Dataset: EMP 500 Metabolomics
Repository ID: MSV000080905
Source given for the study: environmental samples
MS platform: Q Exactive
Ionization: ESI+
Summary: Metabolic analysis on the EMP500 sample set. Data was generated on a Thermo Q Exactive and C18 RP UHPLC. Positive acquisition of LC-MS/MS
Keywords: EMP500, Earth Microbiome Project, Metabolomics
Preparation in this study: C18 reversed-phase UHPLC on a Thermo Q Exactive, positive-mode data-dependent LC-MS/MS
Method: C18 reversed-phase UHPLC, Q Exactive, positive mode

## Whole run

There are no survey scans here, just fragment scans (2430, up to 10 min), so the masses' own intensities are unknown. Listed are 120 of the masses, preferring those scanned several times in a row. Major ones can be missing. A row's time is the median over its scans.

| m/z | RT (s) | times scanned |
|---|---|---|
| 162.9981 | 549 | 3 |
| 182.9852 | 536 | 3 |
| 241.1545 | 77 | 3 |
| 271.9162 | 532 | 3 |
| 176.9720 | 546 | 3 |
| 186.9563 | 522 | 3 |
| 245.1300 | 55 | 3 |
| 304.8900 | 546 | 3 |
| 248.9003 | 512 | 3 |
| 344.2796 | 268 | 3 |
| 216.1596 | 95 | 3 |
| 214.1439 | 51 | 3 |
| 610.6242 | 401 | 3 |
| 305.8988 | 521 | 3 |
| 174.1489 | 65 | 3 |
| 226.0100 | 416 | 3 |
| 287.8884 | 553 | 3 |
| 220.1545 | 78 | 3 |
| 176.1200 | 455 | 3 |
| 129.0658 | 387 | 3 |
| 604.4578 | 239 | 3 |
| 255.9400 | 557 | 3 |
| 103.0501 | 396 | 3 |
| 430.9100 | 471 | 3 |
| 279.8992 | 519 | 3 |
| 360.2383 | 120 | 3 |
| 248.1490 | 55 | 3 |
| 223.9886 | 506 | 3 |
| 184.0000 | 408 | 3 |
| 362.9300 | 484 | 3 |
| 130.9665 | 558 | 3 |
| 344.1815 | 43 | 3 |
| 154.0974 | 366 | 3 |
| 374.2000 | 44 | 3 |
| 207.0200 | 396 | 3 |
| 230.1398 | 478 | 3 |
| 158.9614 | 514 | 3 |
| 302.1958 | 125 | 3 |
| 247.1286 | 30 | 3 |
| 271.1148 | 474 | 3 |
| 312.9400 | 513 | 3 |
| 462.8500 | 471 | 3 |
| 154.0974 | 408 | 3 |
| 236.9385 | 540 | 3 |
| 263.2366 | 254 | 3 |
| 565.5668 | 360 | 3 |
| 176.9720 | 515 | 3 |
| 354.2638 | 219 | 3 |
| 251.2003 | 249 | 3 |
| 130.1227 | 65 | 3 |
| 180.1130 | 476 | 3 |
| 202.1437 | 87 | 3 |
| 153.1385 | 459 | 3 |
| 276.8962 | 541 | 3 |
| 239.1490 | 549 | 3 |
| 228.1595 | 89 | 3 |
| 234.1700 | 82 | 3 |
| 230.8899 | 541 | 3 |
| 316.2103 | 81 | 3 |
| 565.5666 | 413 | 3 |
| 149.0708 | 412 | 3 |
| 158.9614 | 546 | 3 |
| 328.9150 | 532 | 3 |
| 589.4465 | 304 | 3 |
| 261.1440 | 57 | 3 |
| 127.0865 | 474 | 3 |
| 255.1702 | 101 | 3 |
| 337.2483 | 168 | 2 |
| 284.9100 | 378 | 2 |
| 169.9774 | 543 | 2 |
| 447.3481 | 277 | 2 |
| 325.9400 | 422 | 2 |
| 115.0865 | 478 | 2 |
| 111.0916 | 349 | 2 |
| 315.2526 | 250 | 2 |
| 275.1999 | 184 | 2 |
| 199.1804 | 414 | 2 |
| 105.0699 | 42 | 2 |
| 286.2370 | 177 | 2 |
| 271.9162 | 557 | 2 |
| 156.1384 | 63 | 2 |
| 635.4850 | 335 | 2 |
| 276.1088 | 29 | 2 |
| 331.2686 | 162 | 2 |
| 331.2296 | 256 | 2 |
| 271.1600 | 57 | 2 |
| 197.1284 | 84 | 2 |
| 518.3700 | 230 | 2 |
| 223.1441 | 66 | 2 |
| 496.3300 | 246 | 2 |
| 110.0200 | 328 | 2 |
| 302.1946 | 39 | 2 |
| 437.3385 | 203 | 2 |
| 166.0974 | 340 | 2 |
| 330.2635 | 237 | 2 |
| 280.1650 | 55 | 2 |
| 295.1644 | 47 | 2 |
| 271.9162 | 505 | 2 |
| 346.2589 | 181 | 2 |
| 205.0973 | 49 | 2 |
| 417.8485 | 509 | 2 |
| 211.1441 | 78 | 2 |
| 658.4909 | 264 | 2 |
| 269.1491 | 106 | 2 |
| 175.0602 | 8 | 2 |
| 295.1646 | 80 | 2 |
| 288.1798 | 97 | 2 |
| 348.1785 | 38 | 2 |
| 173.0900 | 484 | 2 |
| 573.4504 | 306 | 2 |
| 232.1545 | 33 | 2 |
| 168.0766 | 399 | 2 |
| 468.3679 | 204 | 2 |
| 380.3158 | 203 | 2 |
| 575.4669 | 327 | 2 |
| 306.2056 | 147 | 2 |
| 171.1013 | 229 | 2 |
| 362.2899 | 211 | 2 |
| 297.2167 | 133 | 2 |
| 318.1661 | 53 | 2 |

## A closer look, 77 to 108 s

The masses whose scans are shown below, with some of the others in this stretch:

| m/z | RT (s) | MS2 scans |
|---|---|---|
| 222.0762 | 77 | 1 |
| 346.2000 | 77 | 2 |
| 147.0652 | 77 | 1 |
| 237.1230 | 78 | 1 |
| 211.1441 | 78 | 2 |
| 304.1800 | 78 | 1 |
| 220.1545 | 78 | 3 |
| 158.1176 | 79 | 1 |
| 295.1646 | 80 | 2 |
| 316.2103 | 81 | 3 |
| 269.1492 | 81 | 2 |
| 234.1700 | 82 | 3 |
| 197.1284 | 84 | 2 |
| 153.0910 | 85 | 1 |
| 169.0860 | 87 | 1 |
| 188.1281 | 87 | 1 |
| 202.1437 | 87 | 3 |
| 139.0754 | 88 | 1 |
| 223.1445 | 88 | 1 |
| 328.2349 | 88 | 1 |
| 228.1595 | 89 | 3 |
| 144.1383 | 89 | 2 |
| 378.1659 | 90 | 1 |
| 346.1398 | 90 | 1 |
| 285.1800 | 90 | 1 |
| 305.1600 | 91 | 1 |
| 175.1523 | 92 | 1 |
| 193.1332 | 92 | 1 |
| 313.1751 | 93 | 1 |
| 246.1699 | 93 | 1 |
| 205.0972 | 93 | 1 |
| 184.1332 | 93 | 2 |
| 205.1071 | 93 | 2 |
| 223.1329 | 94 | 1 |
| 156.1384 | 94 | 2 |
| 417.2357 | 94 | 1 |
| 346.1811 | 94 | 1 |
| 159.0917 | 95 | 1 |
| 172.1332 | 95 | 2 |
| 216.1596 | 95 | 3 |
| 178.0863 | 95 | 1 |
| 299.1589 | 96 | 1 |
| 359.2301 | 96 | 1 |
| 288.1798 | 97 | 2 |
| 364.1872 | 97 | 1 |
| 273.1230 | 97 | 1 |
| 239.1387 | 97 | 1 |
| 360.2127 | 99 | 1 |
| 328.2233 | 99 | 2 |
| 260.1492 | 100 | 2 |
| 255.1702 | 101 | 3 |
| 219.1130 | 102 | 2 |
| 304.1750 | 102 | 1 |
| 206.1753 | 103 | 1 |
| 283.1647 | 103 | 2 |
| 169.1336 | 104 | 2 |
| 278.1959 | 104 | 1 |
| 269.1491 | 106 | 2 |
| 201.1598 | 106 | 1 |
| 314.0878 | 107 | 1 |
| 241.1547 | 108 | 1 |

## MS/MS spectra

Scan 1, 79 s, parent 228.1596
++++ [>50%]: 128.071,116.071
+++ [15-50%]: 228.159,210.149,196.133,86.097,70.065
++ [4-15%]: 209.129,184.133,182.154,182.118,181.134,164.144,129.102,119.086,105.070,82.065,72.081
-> Likely formula C12H21NO3 ([M+H]+, ion C12H22NO3+).
Fragment ions:
- 228.159 = C12H22NO3+ (precursor)
- 210.149 = C12H20NO2+ loss of H2O
- 196.133 = C11H18NO2+ loss of CH4O
- 184.133 = C10H18NO2+ loss of C2H4O
- 182.154 = C11H20NO+ loss of CH2O2
- 182.118 = C10H16NO2+ loss of C2H6O
- 164.144 = C11H18N+ loss of CH2O2 + H2O
- 128.071 = C6H10NO2+
- 119.086 = C9H11+
- 116.071 = C5H10NO2+
- 105.070 = C8H9+
- 86.097 = C5H12N+
- 82.065 = C5H8N+
- 72.081 = C4H10N+
- 70.065 = C4H8N+

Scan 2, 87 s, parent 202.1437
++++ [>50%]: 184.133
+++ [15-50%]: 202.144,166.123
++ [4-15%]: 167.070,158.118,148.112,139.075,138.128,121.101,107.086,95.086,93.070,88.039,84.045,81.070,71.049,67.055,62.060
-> Ion formula C10H20NO3+; adduct and structure open.
Fragment ions:
- 202.144 = C10H20NO3+ (precursor)
- 184.133 = C10H18NO2+ loss of H2O
- 166.123 = C10H16NO+ loss of 2 H2O
- 158.118 = C8H16NO2+ loss of C2H4O
- 148.112 = C10H14N+ loss of 3 H2O
- 139.075 = C8H11O2+
- 138.128 = C9H16N+ loss of CH2O2 + H2O
- 107.086 = C8H11+
- 95.086 = C7H11+
- 93.070 = C7H9+
- 88.039 = C3H6NO2+
- 84.045 = C4H6NO+
- 81.070 = C6H9+
- 71.049 = C4H7O+
- 67.055 = C5H7+
- 62.060 = C2H8NO+

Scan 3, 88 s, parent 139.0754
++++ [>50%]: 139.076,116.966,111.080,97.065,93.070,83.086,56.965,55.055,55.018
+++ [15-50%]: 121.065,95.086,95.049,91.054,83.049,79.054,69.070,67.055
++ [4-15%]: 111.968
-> Ion formula C8H11O2+; adduct and structure open.
Fragment ions:
- 139.076 = C8H11O2+ (precursor)
- 121.065 = C8H9O+ loss of H2O
- 111.080 = C7H11O+ loss of CO
- 97.065 = C6H9O+ loss of C2H2O
- 95.086 = C7H11+ loss of CO2
- 95.049 = C6H7O+ loss of C2H4O
- 93.070 = C7H9+ loss of CH2O2
- 91.054 = C7H7+ loss of CH4O2
- 83.086 = C6H11+ loss of C2O2
- 83.049 = C5H7O+ loss of C3H4O
- 79.054 = C6H7+ loss of C2H4O2
- 69.070 = C5H9+ loss of C3H2O2
- 67.055 = C5H7+ loss of C3H4O2
- 55.055 = C4H7+ loss of C4H4O2
- 55.018 = C3H3O+ loss of C5H8O

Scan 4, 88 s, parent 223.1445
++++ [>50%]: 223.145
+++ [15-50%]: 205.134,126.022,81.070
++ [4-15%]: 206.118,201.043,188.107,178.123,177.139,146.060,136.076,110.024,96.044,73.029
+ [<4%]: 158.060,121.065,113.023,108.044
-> Best ion formula, uncertain: C12H19N2O2+.
Fragment ions:
- 223.145 = C12H19N2O2+ (precursor)
- 206.118 = C12H16NO2+ loss of NH3
- 205.134 = C12H17N2O+ loss of H2O
- 188.107 = C12H14NO+ loss of H2O + NH3
- 178.123 = C11H16NO+ loss of CH3NO
- 177.139 = C11H17N2+ loss of CH2O2
- 146.060 = C9H8NO+
- 136.076 = C8H10NO+ loss of C4H9NO
- 121.065 = C8H9O+
- 110.024 = C5H4NO2+
- 108.044 = C6H6NO+
- 96.044 = C5H6NO+
- 81.070 = C6H9+
- 73.029 = C3H5O2+

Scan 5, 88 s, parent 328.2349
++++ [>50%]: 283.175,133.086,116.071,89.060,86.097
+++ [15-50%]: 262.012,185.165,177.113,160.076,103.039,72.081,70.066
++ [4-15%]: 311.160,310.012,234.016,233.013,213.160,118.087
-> Best ion formula, uncertain: C14H34NO7+.
Fragment ions:
- 283.175 = C12H27O7+ loss of C2H7N
- 177.113 = C8H17O4+
- 133.086 = C6H13O3+
- 103.039 = C4H7O3+
- 89.060 = C4H9O2+

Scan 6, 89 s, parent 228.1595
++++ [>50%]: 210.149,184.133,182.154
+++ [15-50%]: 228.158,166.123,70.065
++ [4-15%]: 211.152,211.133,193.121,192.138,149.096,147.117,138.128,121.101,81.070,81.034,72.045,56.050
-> Ion formula C12H22NO3+; adduct and structure open.
Fragment ions:
- 228.158 = C12H22NO3+ (precursor)
- 211.133 = C12H19O3+ loss of NH3
- 210.149 = C12H20NO2+ loss of H2O
- 193.121 = C12H17O2+ loss of H2O + NH3
- 192.138 = C12H18NO+ loss of 2 H2O
- 184.133 = C10H18NO2+ loss of C2H4O
- 182.154 = C11H20NO+ loss of CH2O2
- 166.123 = C10H16NO+ loss of C2H6O2
- 149.096 = C10H13O+
- 147.117 = C11H15+
- 138.128 = C9H16N+ loss of C3H6O3
- 81.070 = C6H9+
- 81.034 = C5H5O+
- 72.045 = C3H6NO+
- 70.065 = C4H8N+
- 56.050 = C3H6N+

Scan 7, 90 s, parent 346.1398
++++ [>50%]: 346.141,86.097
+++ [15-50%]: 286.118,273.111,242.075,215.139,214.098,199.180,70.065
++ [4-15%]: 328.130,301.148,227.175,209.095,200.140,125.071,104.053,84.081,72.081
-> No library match. Formula: undetermined. Mass differences fit H2O to 328.130, C2H4O2 to 286.118, C5H8O4 to 214.098. Fragments with one fitting formula: 86.097 C5H12N+, 84.081 C5H10N+, 72.081 C4H10N+, 70.065 C4H8N+. Often a marker: 86.097 (leucine or isoleucine immonium), 70.065 (proline immonium); isomers are possible.

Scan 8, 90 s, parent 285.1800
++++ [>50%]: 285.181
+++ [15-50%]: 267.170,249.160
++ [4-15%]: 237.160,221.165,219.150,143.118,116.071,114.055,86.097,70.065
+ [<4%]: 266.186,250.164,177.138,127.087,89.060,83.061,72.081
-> Best ion formula, uncertain: C14H25N2O4+.
Fragment ions:
- 285.181 = C14H25N2O4+ (precursor)
- 267.170 = C14H23N2O3+ loss of H2O
- 249.160 = C14H21N2O2+ loss of 2 H2O
- 237.160 = C13H21N2O2+ loss of CH4O2
- 221.165 = C13H21N2O+ loss of CH2O2 + H2O
- 219.150 = C13H19N2O+
- 177.138 = C11H17N2+
- 143.118 = C7H15N2O+
- 127.087 = C6H11N2O+
- 116.071 = C5H10NO2+
- 114.055 = C5H8NO2+
- 86.097 = C5H12N+
- 83.061 = C4H7N2+
- 72.081 = C4H10N+
- 70.065 = C4H8N+

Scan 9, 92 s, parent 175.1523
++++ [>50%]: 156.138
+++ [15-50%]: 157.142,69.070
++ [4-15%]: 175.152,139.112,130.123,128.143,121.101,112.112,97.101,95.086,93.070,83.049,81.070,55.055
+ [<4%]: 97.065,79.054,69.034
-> [M+H]+ of C9H19NO2; best candidate, uncertain: 9-aminononanoic acid, NCCCCCCCCC(=O)O. What was isolated is the M+1 isotope of that ion.

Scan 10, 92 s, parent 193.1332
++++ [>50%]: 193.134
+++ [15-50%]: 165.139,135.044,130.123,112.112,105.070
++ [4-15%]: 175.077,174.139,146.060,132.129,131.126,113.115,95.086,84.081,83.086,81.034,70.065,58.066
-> Best ion formula, uncertain: C11H17N2O+.
Fragment ions:
- 193.134 = C11H17N2O+ (precursor)
- 165.139 = C10H17N2+ loss of CO
- 112.112 = C7H14N+ loss of C4H3NO
- 105.070 = C8H9+ loss of C3H8N2O
- 95.086 = C7H11+ loss of C4H6N2O
- 84.081 = C5H10N+
- 83.086 = C6H11+
- 81.034 = C5H5O+
- 70.065 = C4H8N+
- 58.066 = C3H8N+

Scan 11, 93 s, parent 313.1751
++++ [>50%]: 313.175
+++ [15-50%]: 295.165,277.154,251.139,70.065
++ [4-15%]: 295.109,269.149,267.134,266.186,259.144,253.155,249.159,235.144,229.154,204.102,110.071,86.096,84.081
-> Ion formula C15H25N2O5+; adduct and structure open.
Fragment ions:
- 313.175 = C15H25N2O5+ (precursor)
- 295.165 = C15H23N2O4+ loss of H2O
- 277.154 = C15H21N2O3+ loss of 2 H2O
- 269.149 = C13H21N2O4+ loss of C2H4O
- 267.134 = C13H19N2O4+ loss of C2H6O
- 259.144 = C15H19N2O2+ loss of 3 H2O
- 253.155 = C13H21N2O3+ loss of C2H4O2
- 251.139 = C13H19N2O3+ loss of C2H6O2
- 249.159 = C14H21N2O2+ loss of CH2O2 + H2O
- 235.144 = C13H19N2O2+ loss of C2H6O3
- 229.154 = C11H21N2O3+ loss of C4H4O2
- 204.102 = C12H14NO2+
- 86.096 = C5H12N+
- 84.081 = C5H10N+
- 70.065 = C4H8N+

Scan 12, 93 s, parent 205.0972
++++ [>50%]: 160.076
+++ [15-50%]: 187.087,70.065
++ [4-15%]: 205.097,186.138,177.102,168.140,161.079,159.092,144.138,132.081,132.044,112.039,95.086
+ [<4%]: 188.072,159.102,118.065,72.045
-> Ion formula C11H13N2O2+; adduct and structure open.
Fragment ions:
- 205.097 = C11H13N2O2+ (precursor)
- 187.087 = C11H11N2O+ loss of H2O
- 177.102 = C10H13N2O+ loss of CO
- 160.076 = C10H10NO+ loss of CH3NO
- 159.092 = C10H11N2+ loss of CH2O2
- 132.081 = C9H10N+ loss of C2H3NO2
- 132.044 = C8H6NO+ loss of C3H7NO
- 112.039 = C5H6NO2+ loss of C6H7N
- 95.086 = C7H11+
- 70.065 = C4H8N+

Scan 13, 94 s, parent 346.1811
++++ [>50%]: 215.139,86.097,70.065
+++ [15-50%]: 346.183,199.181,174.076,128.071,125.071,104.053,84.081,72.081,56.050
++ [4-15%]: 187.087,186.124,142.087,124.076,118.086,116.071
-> Likely formula C15H27N3O4S ([M+H]+, ion C15H28N3O4S+).
Fragment ions:
- 346.183 = C15H28N3O4S+ (precursor)
- 215.139 = C10H19N2O3+
- 199.181 = C11H23N2O+
- 187.087 = C11H11N2O+
- 186.124 = C8H16N3O2+
- 174.076 = C7H12NO4+
- 142.087 = C7H12NO2+
- 128.071 = C6H10NO2+
- 125.071 = C6H9N2O+
- 124.076 = C7H10NO+
- 118.086 = C5H12NO2+
- 116.071 = C5H10NO2+
- 104.053 = C4H10NS+
- 86.097 = C5H12N+
- 84.081 = C5H10N+
- 72.081 = C4H10N+
- 70.065 = C4H8N+
- 56.050 = C3H6N+
Possible structures for C15H27N3O4S [M+H]+ (probability):
- Met-Pro-Val, CSCCC(N)C(=O)N1CCCC1C(=O)NC(C(=O)O)C(C)C (32%)
- not listed (68%)

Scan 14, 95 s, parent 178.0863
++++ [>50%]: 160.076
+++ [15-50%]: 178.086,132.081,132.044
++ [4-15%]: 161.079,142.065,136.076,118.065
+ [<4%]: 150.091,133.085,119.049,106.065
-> Likely formula C10H11NO2 ([M+H]+, ion C10H12NO2+).
Fragment ions:
- 178.086 = C10H12NO2+ (precursor)
- 160.076 = C10H10NO+ loss of H2O
- 142.065 = C10H8N+ loss of 2 H2O
- 136.076 = C8H10NO+ loss of C2H2O
- 132.081 = C9H10N+ loss of CH2O2
- 132.044 = C8H6NO+ loss of C2H6O
- 118.065 = C8H8N+ loss of C2H4O2
Possible structures for C10H11NO2 [M+H]+ (probability):
- 3-(2-hydroxyethyl)-1,3-dihydroindol-2-one, O=C1Nc2ccccc2C1CCO (9%)
- 3-hydroxy-1,3,4,5-tetrahydro-1-benzazepin-2-one, O=C1Nc2ccccc2CCC1O (8%)
- 3a-Hydroxyfuroindoline, OC12CCOC1Nc1ccccc12 (4%)
- CC1c2ccccc2NC(=O)C1O (in silico) (3%)
- not listed (76%)

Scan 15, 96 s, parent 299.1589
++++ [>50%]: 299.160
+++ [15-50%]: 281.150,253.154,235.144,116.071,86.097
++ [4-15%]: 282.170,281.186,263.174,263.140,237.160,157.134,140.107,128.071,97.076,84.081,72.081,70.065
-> Best ion formula, uncertain: C14H23N2O5+.
Fragment ions:
- 299.160 = C14H23N2O5+ (precursor)
- 281.150 = C14H21N2O4+ loss of H2O
- 263.140 = C14H19N2O3+ loss of 2 H2O
- 253.154 = C13H21N2O3+ loss of CH2O2
- 237.160 = C13H21N2O2+ loss of CH2O3
- 235.144 = C13H19N2O2+ loss of CH2O2 + H2O
- 157.134 = C8H17N2O+
- 140.107 = C8H14NO+
- 128.071 = C6H10NO2+
- 116.071 = C5H10NO2+
- 97.076 = C5H9N2+
- 86.097 = C5H12N+
- 84.081 = C5H10N+
- 72.081 = C4H10N+
- 70.065 = C4H8N+

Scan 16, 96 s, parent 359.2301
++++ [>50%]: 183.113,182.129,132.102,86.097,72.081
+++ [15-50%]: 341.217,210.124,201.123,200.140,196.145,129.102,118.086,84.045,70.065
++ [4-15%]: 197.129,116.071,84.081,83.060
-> [M+H]+ of C16H30N4O5; a weak lead is Gln-Val-Leu, CC(C)CC(NC(=O)C(NC(=O)C(N)CCC(N)=O)C(C)C)C(=O)O or something close to it.
Fragment ions:
- 341.217 = C16H29N4O4+ loss of H2O
- 210.124 = C10H16N3O2+
- 201.123 = C9H17N2O3+
- 200.140 = C9H18N3O2+
- 197.129 = C10H17N2O2+
- 196.145 = C10H18N3O+
- 183.113 = C9H15N2O2+
- 182.129 = C9H16N3O+
- 132.102 = C6H14NO2+
- 129.102 = C6H13N2O+
- 118.086 = C5H12NO2+
- 116.071 = C5H10NO2+
- 86.097 = C5H12N+
- 84.081 = C5H10N+
- 84.045 = C4H6NO+
- 83.060 = C4H7N2+
- 72.081 = C4H10N+
- 70.065 = C4H8N+
Possible structures for C16H30N4O5 [M+H]+ (probability):
- Gln-Val-Leu, CC(C)CC(NC(=O)C(NC(=O)C(N)CCC(N)=O)C(C)C)C(=O)O (33%)
- Gln-Val-Ile, CCC(C)C(NC(=O)C(NC(=O)C(N)CCC(N)=O)C(C)C)C(=O)O (12%)
- not listed (55%)

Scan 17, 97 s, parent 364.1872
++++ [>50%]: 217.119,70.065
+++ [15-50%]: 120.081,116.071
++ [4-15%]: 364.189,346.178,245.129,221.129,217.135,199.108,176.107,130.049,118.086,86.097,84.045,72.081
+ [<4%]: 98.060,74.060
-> Best ion formula, uncertain: C18H26N3O5+.
Fragment ions:
- 364.189 = C18H26N3O5+ (precursor)
- 346.178 = C18H24N3O4+ loss of H2O
- 245.129 = C14H17N2O2+
- 221.129 = C12H17N2O2+
- 217.119 = C9H17N2O4+
- 199.108 = C9H15N2O3+
- 176.107 = C11H14NO+
- 130.049 = C5H8NO3+
- 120.081 = C8H10N+
- 118.086 = C5H12NO2+
- 116.071 = C5H10NO2+
- 86.097 = C5H12N+
- 84.045 = C4H6NO+
- 72.081 = C4H10N+
- 70.065 = C4H8N+

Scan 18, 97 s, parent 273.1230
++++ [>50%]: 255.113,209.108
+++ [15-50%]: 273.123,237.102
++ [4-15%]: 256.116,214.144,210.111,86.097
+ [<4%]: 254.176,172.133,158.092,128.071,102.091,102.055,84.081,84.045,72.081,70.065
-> Likely formula C15H16N2O3 ([M+H]+, ion C15H17N2O3+). Likely class: Carboxylic acids and derivatives.
Fragment ions:
- 273.123 = C15H17N2O3+ (precursor)
- 255.113 = C15H15N2O2+ loss of H2O
- 237.102 = C15H13N2O+ loss of 2 H2O
- 209.108 = C14H13N2+ loss of CH2O2 + H2O
- 86.097 = C5H12N+

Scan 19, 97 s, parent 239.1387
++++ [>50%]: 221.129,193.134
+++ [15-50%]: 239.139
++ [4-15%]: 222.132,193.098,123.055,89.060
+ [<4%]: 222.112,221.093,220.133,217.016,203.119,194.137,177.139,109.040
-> Likely formula C12H18N2O3 ([M+H]+, ion C12H19N2O3+).
Fragment ions:
- 239.139 = C12H19N2O3+ (precursor)
- 221.129 = C12H17N2O2+ loss of H2O
- 193.134 = C11H17N2O+ loss of CH2O2
- 193.098 = C10H13N2O2+ loss of C2H6O
- 123.055 = C6H7N2O+

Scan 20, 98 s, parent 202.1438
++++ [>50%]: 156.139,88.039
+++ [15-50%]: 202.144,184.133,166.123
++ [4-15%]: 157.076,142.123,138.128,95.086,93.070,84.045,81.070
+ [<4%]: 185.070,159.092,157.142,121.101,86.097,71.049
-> Likely formula C10H19NO3 ([M+H]+, ion C10H20NO3+).
Fragment ions:
- 202.144 = C10H20NO3+ (precursor)
- 184.133 = C10H18NO2+ loss of H2O
- 166.123 = C10H16NO+ loss of 2 H2O
- 156.139 = C9H18NO+ loss of CH2O2
- 142.123 = C8H16NO+ loss of C2H4O2
- 138.128 = C9H16N+ loss of CH2O2 + H2O
- 95.086 = C7H11+
- 93.070 = C7H9+
- 88.039 = C3H6NO2+
- 84.045 = C4H6NO+
- 81.070 = C6H9+

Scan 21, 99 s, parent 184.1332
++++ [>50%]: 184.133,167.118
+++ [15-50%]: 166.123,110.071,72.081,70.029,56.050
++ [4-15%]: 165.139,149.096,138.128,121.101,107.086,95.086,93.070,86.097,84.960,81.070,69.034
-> Likely formula C10H17NO2 ([M+H]+, ion C10H18NO2+).
Fragment ions:
- 184.133 = C10H18NO2+ (precursor)
- 166.123 = C10H16NO+ loss of H2O
- 149.096 = C10H13O+ loss of H2O + NH3
- 138.128 = C9H16N+ loss of CH2O2
- 107.086 = C8H11+ loss of C2H7NO2
- 95.086 = C7H11+ loss of C3H7NO2
- 93.070 = C7H9+ loss of C3H9NO2
- 86.097 = C5H12N+ loss of C5H6O2
- 81.070 = C6H9+
- 72.081 = C4H10N+
- 70.029 = C3H4NO+
- 69.034 = C4H5O+
- 56.050 = C3H6N+

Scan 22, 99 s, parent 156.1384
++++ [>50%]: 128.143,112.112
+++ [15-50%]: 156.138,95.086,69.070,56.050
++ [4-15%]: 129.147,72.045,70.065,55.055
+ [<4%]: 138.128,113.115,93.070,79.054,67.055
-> Ion formula C9H18NO+; adduct and structure open.
Fragment ions:
- 156.138 = C9H18NO+ (precursor)
- 128.143 = C8H18N+ loss of CO
- 112.112 = C7H14N+ loss of C2H4O
- 95.086 = C7H11+ loss of C2H7NO
- 72.045 = C3H6NO+ loss of C6H12
- 70.065 = C4H8N+ loss of C5H10O
- 69.070 = C5H9+ loss of C4H9NO
- 56.050 = C3H6N+
- 55.055 = C4H7+

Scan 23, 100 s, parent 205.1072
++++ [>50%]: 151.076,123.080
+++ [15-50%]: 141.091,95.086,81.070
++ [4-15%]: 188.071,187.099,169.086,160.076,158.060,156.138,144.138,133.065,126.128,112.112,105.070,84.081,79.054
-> Likely formula C9H16O5 ([M+H]+, ion C9H17O5+).
Fragment ions:
- 169.086 = C9H13O3+ loss of 2 H2O
- 151.076 = C9H11O2+ loss of 3 H2O
- 141.091 = C8H13O2+ loss of CH2O2 + H2O
- 133.065 = C9H9O+
- 123.080 = C8H11O+
- 105.070 = C8H9+
- 95.086 = C7H11+
- 81.070 = C6H9+
- 79.054 = C6H7+
Possible structures for C9H16O5 [M+H]+ (probability):
- 4-hydroxynonanedioic acid, O=C(O)CCCCC(O)CCC(=O)O (15%)
- 3-hydroxynonanedioic acid, O=C(O)CCCCCC(O)CC(=O)O (in silico) (8%)
- 2-hydroxynonanedioic acid, O=C(O)CCCCCCC(O)C(=O)O (7%)
- not listed (70%)

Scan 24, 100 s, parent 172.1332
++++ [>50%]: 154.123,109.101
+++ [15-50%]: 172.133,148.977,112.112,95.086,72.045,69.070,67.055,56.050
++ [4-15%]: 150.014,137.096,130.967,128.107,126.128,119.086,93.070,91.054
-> Ion formula C9H18NO2+; adduct and structure open. May be an in-source fragment.
Fragment ions:
- 172.133 = C9H18NO2+ (precursor)
- 154.123 = C9H16NO+ loss of H2O
- 137.096 = C9H13O+ loss of H2O + NH3
- 128.107 = C7H14NO+ loss of C2H4O
- 126.128 = C8H16N+ loss of CH2O2
- 119.086 = C9H11+ loss of 2 H2O + NH3
- 112.112 = C7H14N+ loss of C2H4O2
- 109.101 = C8H13+ loss of CH5NO2
- 95.086 = C7H11+ loss of C2H7NO2
- 93.070 = C7H9+
- 91.054 = C7H7+
- 72.045 = C3H6NO+
- 69.070 = C5H9+
- 67.055 = C5H7+
- 56.050 = C3H6N+

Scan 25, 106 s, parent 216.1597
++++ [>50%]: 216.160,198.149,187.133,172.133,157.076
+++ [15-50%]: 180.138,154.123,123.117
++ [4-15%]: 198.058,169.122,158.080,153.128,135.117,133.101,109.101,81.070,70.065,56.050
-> Ion formula C11H22NO3+; adduct and structure open.
Fragment ions:
- 216.160 = C11H22NO3+ (precursor)
- 198.149 = C11H20NO2+ loss of H2O
- 187.133 = C10H19O3+ loss of CH3N
- 180.138 = C11H18NO+ loss of 2 H2O
- 172.133 = C9H18NO2+ loss of C2H4O
- 169.122 = C10H17O2+ loss of CH5NO
- 154.123 = C9H16NO+ loss of C2H6O2
- 153.128 = C10H17O+ loss of CH5NO2
- 135.117 = C10H15+
- 133.101 = C10H13+
- 123.117 = C9H15+ loss of C2H7NO3
- 109.101 = C8H13+
- 81.070 = C6H9+
- 70.065 = C4H8N+
- 56.050 = C3H6N+

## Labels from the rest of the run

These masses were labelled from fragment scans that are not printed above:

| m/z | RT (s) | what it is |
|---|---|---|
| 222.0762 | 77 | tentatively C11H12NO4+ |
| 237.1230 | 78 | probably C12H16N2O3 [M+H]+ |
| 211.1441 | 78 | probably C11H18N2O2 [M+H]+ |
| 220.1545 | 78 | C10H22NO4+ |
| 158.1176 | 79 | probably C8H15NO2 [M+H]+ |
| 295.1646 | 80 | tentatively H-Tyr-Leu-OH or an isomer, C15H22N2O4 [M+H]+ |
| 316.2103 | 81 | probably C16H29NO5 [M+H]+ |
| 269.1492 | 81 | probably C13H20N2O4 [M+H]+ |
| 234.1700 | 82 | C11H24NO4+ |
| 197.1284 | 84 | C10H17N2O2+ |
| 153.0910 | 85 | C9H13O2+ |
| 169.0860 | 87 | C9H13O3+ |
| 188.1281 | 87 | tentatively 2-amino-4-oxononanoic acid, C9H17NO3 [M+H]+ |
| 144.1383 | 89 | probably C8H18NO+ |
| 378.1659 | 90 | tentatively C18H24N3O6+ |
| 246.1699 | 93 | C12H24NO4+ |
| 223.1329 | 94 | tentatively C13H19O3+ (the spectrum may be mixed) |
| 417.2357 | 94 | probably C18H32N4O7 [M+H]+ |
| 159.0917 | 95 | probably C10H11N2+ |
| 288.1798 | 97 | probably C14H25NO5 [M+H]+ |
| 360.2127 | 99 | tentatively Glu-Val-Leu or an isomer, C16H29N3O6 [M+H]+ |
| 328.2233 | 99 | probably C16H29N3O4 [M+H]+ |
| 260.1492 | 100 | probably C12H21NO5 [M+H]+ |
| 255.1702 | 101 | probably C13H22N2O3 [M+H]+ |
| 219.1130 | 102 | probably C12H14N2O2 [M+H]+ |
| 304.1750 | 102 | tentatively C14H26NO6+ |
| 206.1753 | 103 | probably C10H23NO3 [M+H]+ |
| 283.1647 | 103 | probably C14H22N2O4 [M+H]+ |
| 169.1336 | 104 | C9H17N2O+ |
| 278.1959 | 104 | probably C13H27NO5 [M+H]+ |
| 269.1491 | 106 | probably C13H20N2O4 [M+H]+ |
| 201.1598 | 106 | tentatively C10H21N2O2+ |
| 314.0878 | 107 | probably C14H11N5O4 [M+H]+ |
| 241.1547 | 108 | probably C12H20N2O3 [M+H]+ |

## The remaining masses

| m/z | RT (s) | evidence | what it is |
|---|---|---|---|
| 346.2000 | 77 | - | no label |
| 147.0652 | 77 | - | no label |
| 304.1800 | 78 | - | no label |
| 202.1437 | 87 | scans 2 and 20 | probably C10H19NO3 [M+H]+ |
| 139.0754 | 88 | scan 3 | C8H11O2+ |
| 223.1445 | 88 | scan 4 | tentatively C12H19N2O2+ |
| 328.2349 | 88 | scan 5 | tentatively C14H34NO7+ |
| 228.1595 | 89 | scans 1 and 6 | probably C12H21NO3 [M+H]+ |
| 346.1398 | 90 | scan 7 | no label |
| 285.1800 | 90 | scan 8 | tentatively C14H25N2O4+ |
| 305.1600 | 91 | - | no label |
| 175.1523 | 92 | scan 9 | perhaps an isotope peak of C9H20NO2+ |
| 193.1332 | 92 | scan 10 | tentatively C11H17N2O+ |
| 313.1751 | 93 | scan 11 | C15H25N2O5+ |
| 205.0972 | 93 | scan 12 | C11H13N2O2+ |
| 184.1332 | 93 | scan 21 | probably C10H17NO2 [M+H]+ |
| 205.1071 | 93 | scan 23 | probably C9H16O5 [M+H]+ |
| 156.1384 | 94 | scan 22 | C9H18NO+ |
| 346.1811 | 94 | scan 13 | probably C15H27N3O4S [M+H]+ |
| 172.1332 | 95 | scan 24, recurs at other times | C9H18NO2+ (perhaps background, or a peak's tail) |
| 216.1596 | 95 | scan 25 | C11H22NO3+ |
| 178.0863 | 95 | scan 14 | probably C10H11NO2 [M+H]+ |
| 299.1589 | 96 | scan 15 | tentatively C14H23N2O5+ |
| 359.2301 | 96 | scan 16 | tentatively Gln-Val-Leu or an isomer, C16H30N4O5 [M+H]+ |
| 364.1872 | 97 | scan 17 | tentatively C18H26N3O5+ |
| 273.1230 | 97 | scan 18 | probably C15H16N2O3 [M+H]+ |
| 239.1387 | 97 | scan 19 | probably C12H18N2O3 [M+H]+ |